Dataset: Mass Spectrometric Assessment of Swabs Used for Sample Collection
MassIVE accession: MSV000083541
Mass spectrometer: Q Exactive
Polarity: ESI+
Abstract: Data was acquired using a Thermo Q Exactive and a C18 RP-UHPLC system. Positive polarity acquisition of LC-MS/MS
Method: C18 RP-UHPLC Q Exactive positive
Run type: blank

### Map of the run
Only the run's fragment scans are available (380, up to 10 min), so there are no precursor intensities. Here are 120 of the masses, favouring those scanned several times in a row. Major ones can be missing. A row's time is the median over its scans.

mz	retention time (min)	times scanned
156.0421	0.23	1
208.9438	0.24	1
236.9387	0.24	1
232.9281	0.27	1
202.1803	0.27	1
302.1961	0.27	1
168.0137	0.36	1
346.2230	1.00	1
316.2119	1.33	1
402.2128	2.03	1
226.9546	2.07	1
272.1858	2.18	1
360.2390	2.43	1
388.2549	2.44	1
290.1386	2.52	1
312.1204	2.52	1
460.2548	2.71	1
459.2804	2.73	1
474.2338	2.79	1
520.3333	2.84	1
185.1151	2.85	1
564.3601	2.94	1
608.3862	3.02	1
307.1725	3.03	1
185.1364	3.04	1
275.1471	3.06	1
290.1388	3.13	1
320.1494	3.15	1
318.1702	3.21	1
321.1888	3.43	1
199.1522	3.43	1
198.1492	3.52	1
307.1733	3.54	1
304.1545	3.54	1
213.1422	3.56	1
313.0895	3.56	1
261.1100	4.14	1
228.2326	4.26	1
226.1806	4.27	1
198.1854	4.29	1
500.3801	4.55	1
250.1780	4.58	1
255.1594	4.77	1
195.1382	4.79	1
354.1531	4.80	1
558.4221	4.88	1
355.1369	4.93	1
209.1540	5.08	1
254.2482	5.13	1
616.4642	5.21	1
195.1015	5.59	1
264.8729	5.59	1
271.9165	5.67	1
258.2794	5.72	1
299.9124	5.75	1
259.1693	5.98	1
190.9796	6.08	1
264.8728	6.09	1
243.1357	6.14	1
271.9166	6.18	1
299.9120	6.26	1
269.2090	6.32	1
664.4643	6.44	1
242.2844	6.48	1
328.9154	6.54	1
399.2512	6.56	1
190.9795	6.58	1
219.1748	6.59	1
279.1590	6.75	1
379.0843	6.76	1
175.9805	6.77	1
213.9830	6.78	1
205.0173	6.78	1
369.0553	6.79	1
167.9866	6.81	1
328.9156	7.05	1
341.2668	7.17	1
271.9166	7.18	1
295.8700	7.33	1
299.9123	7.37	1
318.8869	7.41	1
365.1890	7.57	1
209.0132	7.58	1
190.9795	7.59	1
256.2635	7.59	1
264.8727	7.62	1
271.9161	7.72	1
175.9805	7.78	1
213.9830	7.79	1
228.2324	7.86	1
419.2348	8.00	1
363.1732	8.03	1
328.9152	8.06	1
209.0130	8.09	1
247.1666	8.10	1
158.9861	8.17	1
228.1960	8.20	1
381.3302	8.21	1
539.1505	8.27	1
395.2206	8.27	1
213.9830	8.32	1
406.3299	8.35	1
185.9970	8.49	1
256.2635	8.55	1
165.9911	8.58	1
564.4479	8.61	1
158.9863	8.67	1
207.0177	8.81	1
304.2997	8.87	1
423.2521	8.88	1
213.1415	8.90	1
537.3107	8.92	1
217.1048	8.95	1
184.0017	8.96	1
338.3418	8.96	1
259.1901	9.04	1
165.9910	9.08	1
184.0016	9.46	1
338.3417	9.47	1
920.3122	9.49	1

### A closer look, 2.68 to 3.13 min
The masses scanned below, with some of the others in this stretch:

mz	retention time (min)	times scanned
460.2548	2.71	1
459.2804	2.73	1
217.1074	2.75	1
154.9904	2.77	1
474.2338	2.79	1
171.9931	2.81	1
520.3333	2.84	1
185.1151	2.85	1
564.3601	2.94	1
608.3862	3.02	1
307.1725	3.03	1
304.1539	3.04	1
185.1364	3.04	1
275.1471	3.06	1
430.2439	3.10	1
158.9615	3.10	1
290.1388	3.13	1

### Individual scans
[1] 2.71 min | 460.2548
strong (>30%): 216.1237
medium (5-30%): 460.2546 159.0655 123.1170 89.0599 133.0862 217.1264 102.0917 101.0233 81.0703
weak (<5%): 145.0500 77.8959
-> Ion formula probably C22H38NO9+. This scan alone may not settle the call.
Fragment ions:
- 81.0703 C6H9+
- 89.0599 C4H9O2+
- 101.0233 C4H5O3+
- 102.0917 C5H12NO+
- 123.1170 C9H15+
- 133.0862 C6H13O3+
- 145.0500 C6H9O4+
- 159.0655 C7H11O4+
- 216.1237 C10H18NO4+
- 460.2546 C22H38NO9+ precursor

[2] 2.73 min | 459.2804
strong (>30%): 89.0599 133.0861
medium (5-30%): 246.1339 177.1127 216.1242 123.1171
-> Tentatively decaethylene glycol, OCCOCCOCCOCCOCCOCCOCCOCCOCCOCCO (C20H42O11, [M+H]+). Class: Organooxygen compounds.
Candidates for C20H42O11 [M+H]+, with the chance of each:
- decaethylene glycol, OCCOCCOCCOCCOCCOCCOCCOCCOCCOCCO (57%)
- something else (43%)
Fragment ions:
- 89.0599 C4H9O2+
- 123.1171 C9H15+
- 133.0861 C6H13O3+
- 177.1127 C8H17O4+

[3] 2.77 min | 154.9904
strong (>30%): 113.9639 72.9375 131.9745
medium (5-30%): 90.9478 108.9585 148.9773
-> Likely inorganic or metal-containing ion.

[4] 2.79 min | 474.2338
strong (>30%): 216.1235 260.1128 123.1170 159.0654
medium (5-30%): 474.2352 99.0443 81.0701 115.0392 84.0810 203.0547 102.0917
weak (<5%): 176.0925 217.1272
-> Ion formula probably C22H36NO10+.
Fragment ions:
- 81.0701 C6H9+
- 84.0810 C5H10N+
- 99.0443 C5H7O2+
- 102.0917 C5H12NO+
- 115.0392 C5H7O3+
- 123.1170 C9H15+
- 159.0654 C7H11O4+
- 176.0925 C7H14NO4+
- 203.0547 C8H11O6+
- 216.1235 C10H18NO4+
- 260.1128 C11H18NO6+
- 474.2352 C22H36NO10+ precursor

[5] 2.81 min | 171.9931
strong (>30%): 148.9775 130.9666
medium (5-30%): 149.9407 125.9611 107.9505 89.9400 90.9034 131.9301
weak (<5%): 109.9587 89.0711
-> Likely inorganic or metal-containing ion.

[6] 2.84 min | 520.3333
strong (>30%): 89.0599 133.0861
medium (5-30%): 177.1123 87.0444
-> Level 2: undecaethylene glycol | C22H46O12 | [M+NH4]+ | OCCOCCOCCOCCOCCOCCOCCOCCOCCOCCOCCO. Compound class: Organooxygen compounds.
Fragment ions:
- 87.0444 C4H7O2+
- 89.0599 C4H9O2+ from *CCOCCO
- 133.0861 C6H13O3+ from *CCOCCOCCO
- 177.1123 C8H17O4+ from *CCOCCOCCOCCO

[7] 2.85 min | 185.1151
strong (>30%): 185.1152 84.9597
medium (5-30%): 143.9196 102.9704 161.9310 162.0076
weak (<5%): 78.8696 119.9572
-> Likely inorganic or metal-containing ion.

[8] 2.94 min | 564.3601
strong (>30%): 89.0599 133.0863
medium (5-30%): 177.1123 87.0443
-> [M+NH4]+ of C24H50O13: dodecaethylene glycol, OCCOCCOCCOCCOCCOCCOCCOCCOCCOCCOCCOCCO. Class: Organooxygen compounds.
Candidates for C24H50O13 [M+NH4]+, with the chance of each:
- dodecaethylene glycol, OCCOCCOCCOCCOCCOCCOCCOCCOCCOCCOCCOCCO (96%)
- something else (4%)
Fragment ions:
- 87.0443 C4H7O2+
- 89.0599 C4H9O2+ from *CCOCCO
- 133.0863 C6H13O3+ from *CCOCCOCCO
- 177.1123 C8H17O4+ from *CCOCCOCCOCCO

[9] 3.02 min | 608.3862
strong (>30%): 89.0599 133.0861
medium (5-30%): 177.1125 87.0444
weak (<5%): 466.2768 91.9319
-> [M+NH4]+ of C26H54O14: HO-PEG13-OH, OCCOCCOCCOCCOCCOCCOCCOCCOCCOCCOCCOCCOCCO. Class: Organooxygen compounds.
Candidates for C26H54O14 [M+NH4]+, with the chance of each:
- HO-PEG13-OH, OCCOCCOCCOCCOCCOCCOCCOCCOCCOCCOCCOCCOCCO (96%)
- something else (4%)
Fragment ions:
- 87.0444 C4H7O2+
- 89.0599 C4H9O2+ from *CCOCCO
- 133.0861 C6H13O3+ from *CCOCCOCCO
- 177.1125 C8H17O4+ from *CCOCCOCCOCCO

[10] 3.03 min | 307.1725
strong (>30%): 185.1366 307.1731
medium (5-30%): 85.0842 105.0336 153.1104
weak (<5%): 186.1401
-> Tentative formulas, best first: C18H27O2S+, score 0.56. Top candidate: [M+H]+ of C18H26O2S. If C18H27O2S+: fragment formulas: 185.1366 C11H21S+, 105.0336 C7H5O+.

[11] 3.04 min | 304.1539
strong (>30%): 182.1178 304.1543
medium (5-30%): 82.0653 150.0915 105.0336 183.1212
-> Putatively Cocaine (C17H21NO4, [M+H]+): COC(=O)C1C(OC(=O)c2ccccc2)CC2CCC1N2C. Class: Benzenoids > Benzene and substituted derivatives.
Fragment ions:
- 82.0653 C5H8N+
- 105.0336 C7H5O+ benzoyl
- 150.0915 C9H12NO+
- 182.1178 C10H16NO2+ from *C1CC2CCC(C1C(=O)OC)N2C
- 304.1543 C17H22NO4+ precursor

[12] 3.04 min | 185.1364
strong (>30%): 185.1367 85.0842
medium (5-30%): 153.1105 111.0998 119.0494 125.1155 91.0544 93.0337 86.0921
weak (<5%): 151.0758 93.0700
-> Neutral losses: CH4O to 153.1105, C2H4O2 to 125.1155.

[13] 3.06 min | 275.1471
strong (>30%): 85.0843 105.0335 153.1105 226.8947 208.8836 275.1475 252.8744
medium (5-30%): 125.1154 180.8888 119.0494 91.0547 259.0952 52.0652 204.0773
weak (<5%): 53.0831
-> Ion formula probably C13H23O6+. This scan alone may not settle the call. Much of the strong signal is not assigned to this ion.

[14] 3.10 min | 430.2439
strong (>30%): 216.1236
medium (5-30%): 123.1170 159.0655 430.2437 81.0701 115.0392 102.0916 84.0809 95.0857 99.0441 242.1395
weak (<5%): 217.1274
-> Likely COC(=O)CCC(=O)OCCN1C(C)(C)CC(OC(=O)CCC(=O)OC)CC1(C)C (C21H35NO8, [M+H]+). Class: Carboxylic acids and derivatives.
Candidates for C21H35NO8 [M+H]+, with the chance of each:
- COC(=O)CCC(=O)OCCN1C(C)(C)CC(OC(=O)CCC(=O)OC)CC1(C)C (77%)
- something else (23%)
Fragment ions:
- 81.0701 C6H9+
- 84.0809 C5H10N+ tetrahydropyridinium (piperidine type)
- 95.0857 C7H11+
- 99.0441 C5H7O2+
- 102.0916 C5H12NO+
- 115.0392 C5H7O3+ from *C(=O)CCC(=O)OC
- 123.1170 C9H15+
- 159.0655 C7H11O4+ from *CCOC(=O)CCC(=O)OC
- 216.1236 C10H18NO4+
- 242.1395 C12H20NO4+
- 430.2437 C21H36NO8+ precursor

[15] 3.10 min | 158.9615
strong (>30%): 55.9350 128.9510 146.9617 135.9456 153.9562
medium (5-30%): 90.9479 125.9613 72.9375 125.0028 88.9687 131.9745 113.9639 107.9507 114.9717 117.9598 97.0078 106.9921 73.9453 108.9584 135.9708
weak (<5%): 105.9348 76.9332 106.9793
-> Likely salt cluster ion.

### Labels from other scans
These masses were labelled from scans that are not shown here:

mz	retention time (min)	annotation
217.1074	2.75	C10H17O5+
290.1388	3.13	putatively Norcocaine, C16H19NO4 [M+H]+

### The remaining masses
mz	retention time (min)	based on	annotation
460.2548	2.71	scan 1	tentatively C22H38NO9+
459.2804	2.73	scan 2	tentatively decaethylene glycol, C20H42O11 [M+H]+, usually a lab contaminant
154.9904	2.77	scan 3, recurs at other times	probably an inorganic or metal-containing ion (perhaps background, or a peak's tail)
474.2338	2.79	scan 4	tentatively C22H36NO10+
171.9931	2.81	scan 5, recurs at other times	probably an inorganic or metal-containing ion (perhaps background, or a peak's tail)
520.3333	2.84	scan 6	putatively undecaethylene glycol, C22H46O12 [M+NH4]+, usually a lab contaminant
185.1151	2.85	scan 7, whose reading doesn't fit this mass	unknown
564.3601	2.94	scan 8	dodecaethylene glycol, C24H50O13 [M+NH4]+, usually a lab contaminant
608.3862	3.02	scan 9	HO-PEG13-OH, C26H54O14 [M+NH4]+, usually a lab contaminant
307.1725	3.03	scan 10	unknown
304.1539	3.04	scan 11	putatively Cocaine, C17H21NO4 [M+H]+
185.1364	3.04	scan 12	unknown
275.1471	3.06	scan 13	tentatively C13H23O6+ (the spectrum may be mixed)
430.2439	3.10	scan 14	likely COC(=O)CCC(=O)OCCN1C(C)(C)CC(OC(=O)CCC(=O)OC)CC1(C)C, C21H35NO8 [M+H]+, usually a lab contaminant
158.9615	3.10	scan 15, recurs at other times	probably a salt cluster ion (perhaps background, or a peak's tail)